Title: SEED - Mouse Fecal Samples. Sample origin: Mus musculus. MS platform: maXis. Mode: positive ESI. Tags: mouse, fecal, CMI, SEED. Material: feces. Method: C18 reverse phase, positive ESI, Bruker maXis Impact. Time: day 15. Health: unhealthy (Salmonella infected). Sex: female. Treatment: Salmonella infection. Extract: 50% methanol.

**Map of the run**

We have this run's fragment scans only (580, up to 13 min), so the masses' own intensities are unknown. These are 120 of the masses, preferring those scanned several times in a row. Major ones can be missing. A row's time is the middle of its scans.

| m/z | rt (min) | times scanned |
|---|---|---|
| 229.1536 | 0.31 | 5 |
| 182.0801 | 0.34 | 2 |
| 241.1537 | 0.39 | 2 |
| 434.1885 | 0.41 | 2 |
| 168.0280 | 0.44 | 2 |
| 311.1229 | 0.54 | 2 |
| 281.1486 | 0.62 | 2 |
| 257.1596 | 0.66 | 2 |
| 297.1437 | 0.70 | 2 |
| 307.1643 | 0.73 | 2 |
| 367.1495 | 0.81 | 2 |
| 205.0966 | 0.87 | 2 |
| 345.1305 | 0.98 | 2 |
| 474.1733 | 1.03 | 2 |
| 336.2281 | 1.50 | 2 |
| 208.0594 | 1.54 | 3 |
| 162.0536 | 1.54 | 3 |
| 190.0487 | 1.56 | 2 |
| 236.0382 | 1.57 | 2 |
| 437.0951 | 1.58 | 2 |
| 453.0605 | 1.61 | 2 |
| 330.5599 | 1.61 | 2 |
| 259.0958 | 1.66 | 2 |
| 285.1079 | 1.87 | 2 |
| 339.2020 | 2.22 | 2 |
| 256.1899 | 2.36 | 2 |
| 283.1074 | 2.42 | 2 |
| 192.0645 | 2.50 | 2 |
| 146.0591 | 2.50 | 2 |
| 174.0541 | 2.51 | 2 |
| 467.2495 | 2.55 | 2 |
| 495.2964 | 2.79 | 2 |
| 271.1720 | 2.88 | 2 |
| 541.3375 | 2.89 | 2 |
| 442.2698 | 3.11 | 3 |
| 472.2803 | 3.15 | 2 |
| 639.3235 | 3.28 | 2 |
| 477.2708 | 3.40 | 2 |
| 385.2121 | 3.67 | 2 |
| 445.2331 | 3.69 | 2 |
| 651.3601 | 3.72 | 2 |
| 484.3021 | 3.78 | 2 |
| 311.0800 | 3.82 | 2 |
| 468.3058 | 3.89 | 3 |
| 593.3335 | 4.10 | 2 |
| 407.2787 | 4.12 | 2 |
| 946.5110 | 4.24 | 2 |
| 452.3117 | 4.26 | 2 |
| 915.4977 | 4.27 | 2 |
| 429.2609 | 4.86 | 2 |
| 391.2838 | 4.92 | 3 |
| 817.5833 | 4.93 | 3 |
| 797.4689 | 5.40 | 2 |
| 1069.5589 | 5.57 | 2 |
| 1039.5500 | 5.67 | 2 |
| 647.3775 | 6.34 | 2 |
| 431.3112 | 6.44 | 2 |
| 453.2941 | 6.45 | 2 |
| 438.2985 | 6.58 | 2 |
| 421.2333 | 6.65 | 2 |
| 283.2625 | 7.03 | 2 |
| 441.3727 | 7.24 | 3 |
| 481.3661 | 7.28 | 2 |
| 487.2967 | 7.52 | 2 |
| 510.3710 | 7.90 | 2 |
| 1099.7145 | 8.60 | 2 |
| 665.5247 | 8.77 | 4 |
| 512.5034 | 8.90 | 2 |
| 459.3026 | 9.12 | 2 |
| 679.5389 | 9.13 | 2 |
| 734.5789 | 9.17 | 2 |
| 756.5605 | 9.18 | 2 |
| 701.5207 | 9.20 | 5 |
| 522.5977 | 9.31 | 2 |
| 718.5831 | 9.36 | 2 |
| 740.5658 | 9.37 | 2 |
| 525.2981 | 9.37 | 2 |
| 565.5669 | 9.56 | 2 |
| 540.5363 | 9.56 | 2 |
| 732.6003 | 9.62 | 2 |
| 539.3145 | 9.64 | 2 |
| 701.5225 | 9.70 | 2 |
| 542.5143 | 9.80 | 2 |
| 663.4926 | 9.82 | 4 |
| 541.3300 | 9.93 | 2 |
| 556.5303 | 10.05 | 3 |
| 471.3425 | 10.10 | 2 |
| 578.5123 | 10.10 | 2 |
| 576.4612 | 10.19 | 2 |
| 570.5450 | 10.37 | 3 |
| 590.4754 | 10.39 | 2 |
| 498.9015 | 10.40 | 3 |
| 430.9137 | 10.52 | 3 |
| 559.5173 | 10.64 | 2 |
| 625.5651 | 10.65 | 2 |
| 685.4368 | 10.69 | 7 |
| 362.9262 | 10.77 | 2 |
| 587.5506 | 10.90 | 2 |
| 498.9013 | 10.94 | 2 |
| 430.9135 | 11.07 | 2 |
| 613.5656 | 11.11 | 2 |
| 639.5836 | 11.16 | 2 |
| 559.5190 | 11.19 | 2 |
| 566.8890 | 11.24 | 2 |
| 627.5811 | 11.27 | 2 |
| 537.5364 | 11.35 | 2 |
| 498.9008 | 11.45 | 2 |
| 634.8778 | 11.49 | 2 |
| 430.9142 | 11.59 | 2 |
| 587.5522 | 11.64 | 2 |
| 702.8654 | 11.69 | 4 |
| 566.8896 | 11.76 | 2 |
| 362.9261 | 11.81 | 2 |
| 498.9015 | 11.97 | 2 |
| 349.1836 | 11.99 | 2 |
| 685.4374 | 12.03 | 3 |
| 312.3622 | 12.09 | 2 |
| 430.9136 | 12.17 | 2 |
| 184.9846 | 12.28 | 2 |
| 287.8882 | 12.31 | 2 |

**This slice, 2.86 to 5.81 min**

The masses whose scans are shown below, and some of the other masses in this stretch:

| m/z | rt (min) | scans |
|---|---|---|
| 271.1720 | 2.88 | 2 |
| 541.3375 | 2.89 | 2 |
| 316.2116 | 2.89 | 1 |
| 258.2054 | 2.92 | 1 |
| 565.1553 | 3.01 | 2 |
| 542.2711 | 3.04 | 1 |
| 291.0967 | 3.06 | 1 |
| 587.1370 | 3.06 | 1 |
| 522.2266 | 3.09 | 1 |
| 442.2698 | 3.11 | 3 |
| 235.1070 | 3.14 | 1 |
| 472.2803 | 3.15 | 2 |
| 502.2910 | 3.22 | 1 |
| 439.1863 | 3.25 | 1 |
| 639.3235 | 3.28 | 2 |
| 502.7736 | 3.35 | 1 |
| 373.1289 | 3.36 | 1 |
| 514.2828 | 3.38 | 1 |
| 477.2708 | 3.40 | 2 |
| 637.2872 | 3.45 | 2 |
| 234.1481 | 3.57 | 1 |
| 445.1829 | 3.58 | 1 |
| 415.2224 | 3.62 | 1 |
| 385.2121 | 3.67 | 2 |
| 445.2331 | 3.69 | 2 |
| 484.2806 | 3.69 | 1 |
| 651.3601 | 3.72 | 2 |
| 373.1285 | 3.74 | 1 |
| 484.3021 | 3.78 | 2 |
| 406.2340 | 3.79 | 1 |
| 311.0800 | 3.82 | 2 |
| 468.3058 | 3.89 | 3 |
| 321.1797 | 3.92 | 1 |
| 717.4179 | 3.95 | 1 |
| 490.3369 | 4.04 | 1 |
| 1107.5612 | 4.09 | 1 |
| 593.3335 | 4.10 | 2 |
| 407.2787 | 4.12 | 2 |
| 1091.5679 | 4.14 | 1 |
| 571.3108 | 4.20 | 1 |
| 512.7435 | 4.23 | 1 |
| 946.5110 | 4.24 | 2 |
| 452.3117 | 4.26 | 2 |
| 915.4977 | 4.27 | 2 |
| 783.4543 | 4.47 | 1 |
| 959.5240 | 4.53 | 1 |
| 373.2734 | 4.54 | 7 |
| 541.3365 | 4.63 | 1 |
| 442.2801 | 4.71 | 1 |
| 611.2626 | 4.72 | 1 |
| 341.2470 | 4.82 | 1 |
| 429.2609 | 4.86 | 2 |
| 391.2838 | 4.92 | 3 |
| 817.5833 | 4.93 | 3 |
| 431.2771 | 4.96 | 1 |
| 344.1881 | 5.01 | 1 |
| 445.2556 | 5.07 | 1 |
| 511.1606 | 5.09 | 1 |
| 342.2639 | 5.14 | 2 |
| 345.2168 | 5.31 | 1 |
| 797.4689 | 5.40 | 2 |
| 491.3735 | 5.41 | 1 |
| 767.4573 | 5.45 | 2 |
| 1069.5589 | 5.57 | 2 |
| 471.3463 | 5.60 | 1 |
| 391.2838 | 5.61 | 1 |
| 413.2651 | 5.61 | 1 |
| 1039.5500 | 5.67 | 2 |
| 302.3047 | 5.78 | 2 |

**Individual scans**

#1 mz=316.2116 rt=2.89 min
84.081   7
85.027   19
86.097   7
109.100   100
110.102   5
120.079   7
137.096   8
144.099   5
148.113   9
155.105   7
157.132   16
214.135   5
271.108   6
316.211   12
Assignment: The ion is C16H30NO5+. Confidence 0.99. Class: Fatty Acyls.
Peak assignments: 84.081 C5H10N+; 85.027 C4H5O2+; 86.097 C5H12N+; 109.100 C8H13+; 120.079 C8H10N+; 137.096 C9H13O+ (C7H17NO4 lost); 155.105 C9H15O2+ (C7H15NO3 lost); 316.211 C16H30NO5+ (precursor)

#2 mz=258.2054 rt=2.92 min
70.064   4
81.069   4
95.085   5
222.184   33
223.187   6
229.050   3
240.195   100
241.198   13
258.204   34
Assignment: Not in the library, but it fragments like swainsonine (OC1CN2CCCC(O)C2C1O) offset by +84.0939 = +C6H12. Formula C14H27NO3, [M+H]+. Treat the relationship as a lead only.
Peak assignments: 70.064 C4H8N+ (C10H20O3 lost); 81.069 C6H9+ (C8H19NO3 lost); 222.184 C14H24NO+ (2 H2O lost); 240.195 C14H26NO2+ (H2O lost); 258.204 C14H28NO3+ (precursor)

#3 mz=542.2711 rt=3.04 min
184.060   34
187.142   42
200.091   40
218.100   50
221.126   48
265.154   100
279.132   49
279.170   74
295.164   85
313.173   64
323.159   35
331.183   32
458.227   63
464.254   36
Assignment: C25H40N3O10+; most likely C25H39N3O10 as [M+H]+. No structure assigned. Confidence 0.93.
Chance of each structure for C25H39N3O10 [M+H]+: CC(C)CC(NC(=O)C(NCC(=O)C(O)C(O)C(O)CO)C(C)O)C(=O)NC(Cc1ccccc1)C(=O)O (in silico) (0.18); CCC(C)C(NC(=O)C(NCC(=O)C(O)C(O)C(O)CO)C(C)O)C(=O)NC(Cc1ccccc1)C(=O)O (in silico) (0.03); none of these (0.79)
Peak assignments: 184.060 C8H10NO4+; 187.142 C9H19N2O2+; 200.091 C9H14NO4+; 218.100 C9H16NO5+; 221.126 C12H17N2O2+; 265.154 C14H21N2O3+; 279.132 C14H19N2O4+; 279.170 C15H23N2O3+; 295.164 C15H23N2O4+; 313.173 C15H25N2O5+; 323.159 C16H23N2O5+; 331.183 C15H27N2O6+; 458.227 C24H32N3O6+

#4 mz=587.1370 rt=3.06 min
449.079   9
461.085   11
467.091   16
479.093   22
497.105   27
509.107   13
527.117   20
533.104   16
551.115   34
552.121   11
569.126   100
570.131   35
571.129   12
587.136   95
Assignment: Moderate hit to Schaftoside, O=c1cc(-c2ccc(O)cc2)oc2c(C3OCC(O)C(O)C3O)c(O)c(C3OC(CO)C(O)C(O)C3O)c(O)c12; C26H28O14 as [M+Na]+. The formula is firmer than the structure. The spectrum does not separate it from Isoschaftoside (O=c1cc(-c2ccc(O)cc2)oc2c(C3OC(CO)C(O)C(O)C3O)c(O)c(C3OCC(O)C(O)C3O)c(O)c12). Belongs to Flavonoids.
Peak assignments: 449.079 C22H18NaO9+ (C4H10O5 lost); 509.107 C26H21O11+; 527.117 C26H23O12+; 569.126 C26H26NaO13+ (H2O lost); 587.136 C26H28NaO14+ (precursor)

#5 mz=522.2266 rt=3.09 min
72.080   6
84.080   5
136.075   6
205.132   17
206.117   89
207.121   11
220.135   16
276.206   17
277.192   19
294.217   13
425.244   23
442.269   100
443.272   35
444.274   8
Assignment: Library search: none. No formula scored well. Mass differences fit SO3 to 442.269. Low-mass fragments fit 136.075 C8H10NO+, 84.080 C5H10N+, 72.080 C4H10N+.

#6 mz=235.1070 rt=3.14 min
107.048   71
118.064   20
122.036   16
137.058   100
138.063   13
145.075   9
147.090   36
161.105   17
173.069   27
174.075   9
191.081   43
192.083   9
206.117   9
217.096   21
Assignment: C12H15N2O3+; most likely C12H14N2O3 as [M+H]+. No structure assigned. Confidence 0.82.
Peak assignments: 107.048 C7H7O+ (C5H8N2O2 lost); 118.064 C8H8N+ (C4H7NO3 lost); 122.036 C7H6O2+•; 137.058 C8H9O2+ (C4H6N2O lost); 145.075 C9H9N2+ (C3H6O3 lost); 147.090 C9H11N2+ (C3H4O3 lost); 161.105 C10H13N2+ (C2H2O3 lost); 173.069 C10H9N2O+ (C2H6O2 lost); 191.081 C10H11N2O2+ (C2H4O lost); 217.096 C12H13N2O2+ (H2O lost)

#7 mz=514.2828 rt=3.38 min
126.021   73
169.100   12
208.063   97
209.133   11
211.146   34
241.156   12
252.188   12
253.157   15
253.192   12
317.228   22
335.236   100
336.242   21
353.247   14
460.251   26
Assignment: The ion is C26H44NO7S+. Confidence 1.00.
Peak assignments: 126.021 C2H8NO3S+; 169.100 C13H13+; 208.063 C7H14NO4S+; 211.146 C16H19+; 241.156 C17H21O+; 253.157 C18H21O+; 253.192 C19H25+; 336.242 C24H32O+•; 460.251 C26H38NO4S+ (3 H2O lost)

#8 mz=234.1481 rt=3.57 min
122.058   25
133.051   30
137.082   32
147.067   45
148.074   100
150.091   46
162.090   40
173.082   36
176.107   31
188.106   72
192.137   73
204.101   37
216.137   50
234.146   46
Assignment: Best ion formula, uncertain: C14H20NO2+. Confidence 0.89.
Peak assignments: 122.058 C7H8NO+ (C7H12O lost); 133.051 C8H7NO+•; 137.082 C8H11NO+•; 147.067 C9H9NO+•; 148.074 C9H10NO+ (C5H10O lost); 150.091 C9H12NO+ (C5H8O lost); 162.090 C10H12NO+ (C4H8O lost); 173.082 C11H11NO+•; 176.107 C11H14NO+ (C3H6O lost); 188.106 C12H14NO+ (C2H6O lost); 192.137 C12H18NO+ (C2H2O lost); 204.101 C12H14NO2+ (C2H6 lost); 216.137 C14H18NO+ (H2O lost); 234.146 C14H20NO2+ (precursor)

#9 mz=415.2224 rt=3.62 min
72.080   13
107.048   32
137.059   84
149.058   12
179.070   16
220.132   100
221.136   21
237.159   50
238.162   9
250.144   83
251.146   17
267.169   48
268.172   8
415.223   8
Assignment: C23H31N2O5+; most likely C23H30N2O5 as [M+H]+. No structure assigned. Confidence 0.97.
Chance of each structure for C23H30N2O5 [M+H]+: COc1cc(CCC(=O)NCCCCNC(=O)CCc2ccc(O)cc2)ccc1O (in silico) (0.20); none of these (0.80)
Peak assignments: 72.080 C4H10N+; 107.048 C7H7O+; 137.059 C8H9O2+; 149.058 C9H9O2+; 179.070 C10H11O3+; 220.132 C13H18NO2+ (C10H13NO3 lost); 237.159 C13H21N2O2+ (C10H10O3 lost); 250.144 C14H20NO3+ (C9H11NO2 lost); 267.169 C14H23N2O3+ (C9H8O2 lost); 415.223 C23H31N2O5+ (precursor)

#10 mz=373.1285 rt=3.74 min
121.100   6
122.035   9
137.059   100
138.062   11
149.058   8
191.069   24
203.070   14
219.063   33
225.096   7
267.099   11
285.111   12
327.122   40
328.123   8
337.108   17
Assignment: C20H21O7+; most likely C20H20O7 as [M+H]+. No structure assigned. Confidence 0.94.
Peak assignments: 121.100 C9H13+; 137.059 C8H9O2+; 149.058 C9H9O2+; 191.069 C11H11O3+ (C9H10O4 lost); 203.070 C12H11O3+ (C8H10O4 lost); 219.063 C12H11O4+ (C8H10O3 lost); 267.099 C17H15O3+ (C3H6O4 lost); 285.111 C17H17O4+ (C3H4O3 lost); 327.122 C19H19O5+ (CH2O2 lost)

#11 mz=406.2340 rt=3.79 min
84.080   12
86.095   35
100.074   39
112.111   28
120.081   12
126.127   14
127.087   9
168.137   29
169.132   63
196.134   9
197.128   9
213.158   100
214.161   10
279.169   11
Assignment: C21H32N3O5+; most likely C21H31N3O5 as [M+H]+. No structure assigned. Confidence 0.92.
Peak assignments: 84.080 C5H10N+; 86.095 C5H12N+; 112.111 C7H14N+; 120.081 C8H10N+; 126.127 C8H16N+; 127.087 C6H11N2O+; 168.137 C10H18NO+; 169.132 C9H17N2O+; 197.128 C10H17N2O2+; 213.158 C11H21N2O2+ (C10H11NO3 lost); 279.169 C15H23N2O3+ (C6H9NO2 lost)

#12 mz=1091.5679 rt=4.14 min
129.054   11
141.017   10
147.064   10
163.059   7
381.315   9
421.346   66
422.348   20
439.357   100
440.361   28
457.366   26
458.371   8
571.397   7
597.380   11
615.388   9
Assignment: C53H87O23+; most likely C53H86O23 as [M+H]+. No structure assigned. Confidence 0.99.
Chance of each structure for C53H86O23 [M+H]+: Kudzusaponin SA3, CC1OC(OC2C(OC3C(OC4CCC5(C)C(CCC6(C)C5CC=C5C7CC(C)(C)C(O)C(OC8OCC(O)C(O)C8O)C7(C)CCC56C)C4(C)CO)OC(C(=O)O)C(O)C3O)OC(CO)C(O)C2O)C(O)C(O)C1O (0.16); none of these (0.84)
Peak assignments: 129.054 C6H9O3+; 141.017 C6H5O4+; 147.064 C6H11O4+; 163.059 C6H11O5+; 381.315 C27H41O+; 421.346 C30H45O+; 439.357 C30H47O2+; 457.366 C30H49O3+

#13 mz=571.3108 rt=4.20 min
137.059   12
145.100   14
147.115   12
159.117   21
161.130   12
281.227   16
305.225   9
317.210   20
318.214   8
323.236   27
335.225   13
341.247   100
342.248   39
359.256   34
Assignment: C29H47O11+; most likely C29H46O11 as [M+H]+. No structure assigned. Confidence 0.92. Class: Steroids and steroid derivatives.
Peak assignments: 137.059 C8H9O2+; 145.100 C11H13+; 147.115 C11H15+; 305.225 C23H29+; 317.210 C20H29O3+; 341.247 C23H33O2+; 359.256 C23H35O3+

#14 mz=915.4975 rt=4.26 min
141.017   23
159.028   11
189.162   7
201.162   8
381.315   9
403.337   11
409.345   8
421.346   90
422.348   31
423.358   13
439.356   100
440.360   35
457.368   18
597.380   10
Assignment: C46H75O18+; most likely C46H74O18 as [M+H]+. No structure assigned. Confidence 0.98.
Peak assignments: 141.017 C6H5O4+; 159.028 C6H7O5+; 189.162 C14H21+; 201.162 C15H21+; 381.315 C27H41O+; 403.337 C23H47O5+; 409.345 C29H45O+; 421.346 C30H45O+; 423.358 C30H47O+; 439.356 C30H47O2+; 457.368 C30H49O3+; 597.380 C29H57O12+

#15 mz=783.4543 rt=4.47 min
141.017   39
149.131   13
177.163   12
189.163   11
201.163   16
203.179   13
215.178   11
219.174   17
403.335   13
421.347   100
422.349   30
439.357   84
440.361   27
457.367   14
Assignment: C41H67O14+; most likely C41H66O14 as [M+H]+. No structure assigned. Confidence 0.95.
Peak assignments: 141.017 C6H5O4+; 149.131 C11H17+; 177.163 C13H21+; 189.163 C14H21+; 201.163 C15H21+; 203.179 C15H23+; 215.178 C16H23+; 219.174 C15H23O+; 403.335 C30H43+; 421.347 C30H45O+; 439.357 C30H47O2+; 457.367 C30H49O3+

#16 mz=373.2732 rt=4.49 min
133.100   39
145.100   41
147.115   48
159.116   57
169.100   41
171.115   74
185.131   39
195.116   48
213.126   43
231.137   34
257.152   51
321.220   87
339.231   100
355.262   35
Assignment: The ion is C24H37O3+. Confidence 0.99. Class: Steroids and steroid derivatives.
Peak assignments: 133.100 C10H13+; 145.100 C11H13+; 147.115 C11H15+; 159.116 C12H15+; 169.100 C13H13+; 171.115 C13H15+; 185.131 C14H17+ (C10H20O3 lost); 195.116 C15H15+; 213.126 C15H17O+ (C9H20O2 lost); 231.137 C15H19O2+ (C9H18O lost); 257.152 C17H21O2+ (C7H16O lost); 321.220 C23H29O+; 339.231 C23H31O2+; 355.262 C24H35O2+ (H2O lost)

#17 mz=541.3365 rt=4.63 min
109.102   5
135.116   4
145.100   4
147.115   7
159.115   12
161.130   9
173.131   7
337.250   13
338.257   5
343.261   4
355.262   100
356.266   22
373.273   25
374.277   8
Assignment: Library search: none. No formula scored well. Low-mass fragments fit 173.131 C13H17+, 159.115 C12H15+, 147.115 C11H15+.

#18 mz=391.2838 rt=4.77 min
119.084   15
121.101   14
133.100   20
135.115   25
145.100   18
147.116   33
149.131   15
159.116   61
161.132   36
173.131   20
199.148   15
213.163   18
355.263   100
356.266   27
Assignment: C24H39O4+; most likely C24H38O4 as [M+H]+. No structure assigned. Confidence 0.81. Class: Steroids and steroid derivatives.
Chance of each structure: CC(CCC(=O)O)C1CCC2C3CC(=O)C4CC(O)CCC4(C)C3CCC12C as [M+H]+ (0.16); 3beta,7beta-Dihydroxychol-5-en-24-oic Acid, CC(CCC(=O)O)C1CCC2C3C(O)C=C4CC(O)CCC4(C)C3CCC12C as [M+H]+ (0.06); Muricholic acid, CC(CCC(=O)O)C1CCC2C3C(O)C(O)C4CC(O)CCC4(C)C3CCC12C as [M+H-H2O]+ (0.04); 12alpha-hydroxy-3-oxo-5beta-cholan-24-oate, CC(CCC(=O)O)C1CCC2C3CCC4CC(=O)CCC4(C)C3CC(O)C12C as [M+H]+ (0.04); none of these (0.70)
Peak assignments: 119.084 C9H11+; 121.101 C9H13+; 133.100 C10H13+; 135.115 C10H15+; 145.100 C11H13+; 147.116 C11H15+; 149.131 C11H17+; 159.116 C12H15+; 161.132 C12H17+; 173.131 C13H17+; 199.148 C15H19+ (C9H20O4 lost); 213.163 C16H21+ (C8H18O4 lost); 355.263 C24H35O2+ (2 H2O lost)

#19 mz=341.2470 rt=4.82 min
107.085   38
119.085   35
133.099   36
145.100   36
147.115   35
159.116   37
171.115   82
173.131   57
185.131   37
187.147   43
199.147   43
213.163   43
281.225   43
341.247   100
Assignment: The ion is C23H33O2+. Confidence 1.00. Class: Steroids and steroid derivatives.
Peak assignments: 107.085 C8H11+; 119.085 C9H11+; 133.099 C10H13+; 145.100 C11H13+ (C12H20O2 lost); 147.115 C11H15+ (C12H18O2 lost); 159.116 C12H15+ (C11H18O2 lost); 171.115 C13H15+ (C10H18O2 lost); 173.131 C13H17+ (C10H16O2 lost); 185.131 C14H17+ (C9H16O2 lost); 187.147 C14H19+ (C9H14O2 lost); 199.147 C15H19+ (C8H14O2 lost); 213.163 C16H21+ (C7H12O2 lost); 281.225 C21H29+ (C2H4O2 lost); 341.247 C23H33O2+ (precursor)

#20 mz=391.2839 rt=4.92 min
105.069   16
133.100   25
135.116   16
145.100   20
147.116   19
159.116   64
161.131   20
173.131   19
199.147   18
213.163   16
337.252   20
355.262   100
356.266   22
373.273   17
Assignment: The ion is C24H39O4+. Confidence 1.00. Class: Steroids and steroid derivatives.
Peak assignments: 105.069 C8H9+; 133.100 C10H13+; 135.116 C10H15+; 145.100 C11H13+; 147.116 C11H15+; 159.116 C12H15+; 161.131 C12H17+; 173.131 C13H17+; 199.147 C15H19+ (C9H20O4 lost); 213.163 C16H21+ (C8H18O4 lost); 337.252 C24H33O+ (3 H2O lost); 355.262 C24H35O2+ (2 H2O lost); 373.273 C24H37O3+ (H2O lost)

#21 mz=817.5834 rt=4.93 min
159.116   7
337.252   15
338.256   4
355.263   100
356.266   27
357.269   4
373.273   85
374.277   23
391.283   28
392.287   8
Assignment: The ion is C48H81O10+. Confidence 1.00. Class: Steroids and steroid derivatives.
Peak assignments: 159.116 C12H15+; 337.252 C24H33O+; 355.263 C24H35O2+; 373.273 C24H37O3+; 391.283 C24H39O4+

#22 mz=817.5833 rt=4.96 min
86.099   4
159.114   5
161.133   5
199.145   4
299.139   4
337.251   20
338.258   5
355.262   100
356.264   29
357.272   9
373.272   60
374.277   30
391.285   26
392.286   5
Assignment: The ion is C48H81O10+. Confidence 1.00. Class: Steroids and steroid derivatives.
Peak assignments: 299.139 C22H19O+; 337.251 C24H33O+; 355.262 C24H35O2+; 373.272 C24H37O3+; 374.277 C24H38O3+•

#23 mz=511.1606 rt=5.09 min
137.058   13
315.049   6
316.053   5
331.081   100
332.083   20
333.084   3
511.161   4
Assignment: C27H27O10+; most likely C27H26O10 as [M+H]+. No structure assigned. Confidence 0.98. Class: Flavonoids.
Chance of each structure for C27H26O10 [M+H]+: COc1cc(CC(CO)Oc2c(OC)cc(-c3cc(=O)c4c(O)cc(O)cc4o3)cc2OC)ccc1O (0.16); none of these (0.84)
Peak assignments: 137.058 C8H9O2+; 315.049 C16H11O7+ (C11H16O3 lost); 331.081 C17H15O7+ (C10H12O3 lost); 511.161 C27H27O10+ (precursor)

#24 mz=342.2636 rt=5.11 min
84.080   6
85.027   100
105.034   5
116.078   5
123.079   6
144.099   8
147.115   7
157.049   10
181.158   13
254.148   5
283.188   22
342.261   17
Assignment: The ion is C19H36NO4+. Confidence 1.00. Class: Fatty Acyls.
Peak assignments: 84.080 C5H10N+; 85.027 C4H5O2+; 123.079 C8H11O+; 147.115 C11H15+; 157.049 C7H9O4+ (C12H27N lost); 181.158 C12H21O+ (C7H15NO3 lost); 283.188 C16H27O4+ (C3H9N lost); 342.261 C19H36NO4+ (precursor)

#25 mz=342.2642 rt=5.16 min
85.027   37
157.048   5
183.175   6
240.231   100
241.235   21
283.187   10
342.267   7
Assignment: The ion is C19H36NO4+. Confidence 1.00. Class: Fatty Acyls.
Peak assignments: 85.027 C4H5O2+; 157.048 C7H9O4+ (C12H27N lost); 240.231 C15H30NO+ (C4H6O3 lost); 283.187 C16H27O4+ (C3H9N lost)

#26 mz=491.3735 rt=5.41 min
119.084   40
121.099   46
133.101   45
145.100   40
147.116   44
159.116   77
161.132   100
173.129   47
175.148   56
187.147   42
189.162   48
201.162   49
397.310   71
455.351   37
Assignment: Level 3: related to the [M+H]+ ion of Gymnemagenin, CC1(C)CC2C3=CCC4C5(C)CCC(O)C(C)(CO)C5CCC4(C)C3(C)CC(O)C2(CO)C(O)C1O, with -O (-15.9949 Da). That gives C30H50O5 ([M+H]+). The link is tentative.
Peak assignments: 119.084 C9H11+; 121.099 C9H13+; 133.101 C10H13+; 145.100 C11H13+; 147.116 C11H15+; 159.116 C12H15+; 161.132 C12H17+; 187.147 C14H19+; 189.162 C14H21+; 201.162 C15H21+; 455.351 C30H47O3+ (2 H2O lost)

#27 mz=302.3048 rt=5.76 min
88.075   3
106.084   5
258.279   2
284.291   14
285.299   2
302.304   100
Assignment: The ion is C18H40NO2+. Confidence 1.00.
Peak assignments: 284.291 C18H38NO+ (H2O lost); 302.304 C18H40NO2+ (precursor)

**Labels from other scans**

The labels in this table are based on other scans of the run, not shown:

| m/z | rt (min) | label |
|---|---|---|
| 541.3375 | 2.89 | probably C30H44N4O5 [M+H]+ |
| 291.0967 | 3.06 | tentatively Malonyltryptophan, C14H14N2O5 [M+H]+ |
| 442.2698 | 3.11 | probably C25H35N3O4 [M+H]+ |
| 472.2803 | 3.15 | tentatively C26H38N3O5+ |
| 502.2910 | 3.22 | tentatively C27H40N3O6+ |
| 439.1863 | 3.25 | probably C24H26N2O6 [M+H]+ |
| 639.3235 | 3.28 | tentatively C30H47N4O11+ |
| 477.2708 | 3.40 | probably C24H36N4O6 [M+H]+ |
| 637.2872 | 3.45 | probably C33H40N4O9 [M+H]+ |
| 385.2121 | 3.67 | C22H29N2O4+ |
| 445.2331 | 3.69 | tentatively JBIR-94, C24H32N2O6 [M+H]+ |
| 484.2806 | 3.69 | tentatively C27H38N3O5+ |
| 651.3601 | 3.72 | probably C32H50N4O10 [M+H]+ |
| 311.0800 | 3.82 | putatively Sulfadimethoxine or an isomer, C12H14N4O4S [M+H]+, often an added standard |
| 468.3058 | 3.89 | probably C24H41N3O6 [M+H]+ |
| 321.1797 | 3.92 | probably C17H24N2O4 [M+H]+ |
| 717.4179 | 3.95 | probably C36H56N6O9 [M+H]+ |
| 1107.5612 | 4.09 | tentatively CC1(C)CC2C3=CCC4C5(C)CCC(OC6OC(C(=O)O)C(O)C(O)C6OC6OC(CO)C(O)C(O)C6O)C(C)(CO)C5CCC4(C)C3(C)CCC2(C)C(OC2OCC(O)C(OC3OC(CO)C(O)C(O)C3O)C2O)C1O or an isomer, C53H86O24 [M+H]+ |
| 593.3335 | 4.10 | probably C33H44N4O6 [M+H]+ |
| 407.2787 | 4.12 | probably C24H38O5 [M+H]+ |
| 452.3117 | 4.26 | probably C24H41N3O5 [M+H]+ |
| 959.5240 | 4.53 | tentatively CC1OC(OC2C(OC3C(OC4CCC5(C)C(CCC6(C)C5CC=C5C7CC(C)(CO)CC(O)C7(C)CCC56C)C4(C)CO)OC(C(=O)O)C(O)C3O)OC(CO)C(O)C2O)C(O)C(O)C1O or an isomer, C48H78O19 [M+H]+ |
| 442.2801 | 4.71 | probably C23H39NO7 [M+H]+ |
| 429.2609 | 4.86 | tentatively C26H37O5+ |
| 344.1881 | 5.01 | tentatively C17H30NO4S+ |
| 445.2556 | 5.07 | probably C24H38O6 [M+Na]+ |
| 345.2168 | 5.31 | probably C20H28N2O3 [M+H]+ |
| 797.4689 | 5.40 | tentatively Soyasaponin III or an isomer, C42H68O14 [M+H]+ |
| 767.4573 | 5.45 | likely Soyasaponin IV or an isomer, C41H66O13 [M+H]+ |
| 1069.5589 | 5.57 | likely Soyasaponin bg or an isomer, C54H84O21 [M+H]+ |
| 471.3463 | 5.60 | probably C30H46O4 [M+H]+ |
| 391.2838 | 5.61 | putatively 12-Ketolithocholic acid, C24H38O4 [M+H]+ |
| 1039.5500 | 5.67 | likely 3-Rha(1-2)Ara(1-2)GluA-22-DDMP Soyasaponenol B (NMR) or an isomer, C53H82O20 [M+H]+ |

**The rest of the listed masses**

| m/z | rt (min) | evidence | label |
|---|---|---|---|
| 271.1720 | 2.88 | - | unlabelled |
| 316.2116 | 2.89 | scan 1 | C16H30NO5+ |
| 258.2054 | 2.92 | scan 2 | probably C14H27NO3 [M+H]+ |
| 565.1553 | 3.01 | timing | probably [M+H]+ of the molecule that gives 587.1370 (tentatively Schaftoside or an isomer) |
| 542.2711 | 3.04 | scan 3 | probably C25H39N3O10 [M+H]+ |
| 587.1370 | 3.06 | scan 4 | tentatively Schaftoside or an isomer, C26H28O14 [M+Na]+ |
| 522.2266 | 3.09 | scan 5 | unlabelled |
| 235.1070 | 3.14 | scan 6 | probably C12H14N2O3 [M+H]+ |
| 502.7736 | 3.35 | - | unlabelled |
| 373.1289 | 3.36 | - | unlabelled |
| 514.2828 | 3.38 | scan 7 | C26H44NO7S+ |
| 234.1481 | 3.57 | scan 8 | tentatively C14H20NO2+ |
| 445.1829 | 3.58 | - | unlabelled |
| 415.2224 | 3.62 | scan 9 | probably C23H30N2O5 [M+H]+ |
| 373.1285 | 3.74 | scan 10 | probably C20H20O7 [M+H]+ |
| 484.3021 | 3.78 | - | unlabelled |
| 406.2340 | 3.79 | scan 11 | probably C21H31N3O5 [M+H]+ |
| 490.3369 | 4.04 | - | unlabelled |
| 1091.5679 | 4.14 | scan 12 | probably C53H86O23 [M+H]+ |
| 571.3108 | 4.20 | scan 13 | probably C29H46O11 [M+H]+ |
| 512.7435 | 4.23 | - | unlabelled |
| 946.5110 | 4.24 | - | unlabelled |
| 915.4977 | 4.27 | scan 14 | probably C46H74O18 [M+H]+ |
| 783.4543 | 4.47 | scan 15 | probably C41H66O14 [M+H]+ |
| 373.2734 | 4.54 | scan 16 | C24H37O3+ |
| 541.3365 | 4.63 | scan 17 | unlabelled |
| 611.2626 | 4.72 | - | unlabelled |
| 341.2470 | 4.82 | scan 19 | C23H33O2+ |
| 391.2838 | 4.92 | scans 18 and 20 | probably C24H38O4 [M+H]+ |
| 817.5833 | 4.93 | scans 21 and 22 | C48H81O10+ |
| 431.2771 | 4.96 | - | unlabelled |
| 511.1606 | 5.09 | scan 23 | probably C27H26O10 [M+H]+ |
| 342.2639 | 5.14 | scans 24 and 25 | C19H36NO4+ |
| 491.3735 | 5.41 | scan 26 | probably C30H50O5 [M+H]+ |
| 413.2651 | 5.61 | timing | probably [M+Na]+ of the molecule that gives 391.2838 (putatively 12-Ketolithocholic acid) |
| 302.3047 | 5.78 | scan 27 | C18H40NO2+ |

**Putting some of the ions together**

- At 3.06 min, 2 masses probably come from one molecule, tentatively Schaftoside or an isomer (C26H28O14): 587.1370 [M+Na]+ and 565.1553 [M+H]+.
- At 5.61 min, 2 masses probably come from one molecule, putatively 12-Ketolithocholic acid (C24H38O4): 391.2838 [M+H]+ and 413.2651 [M+Na]+.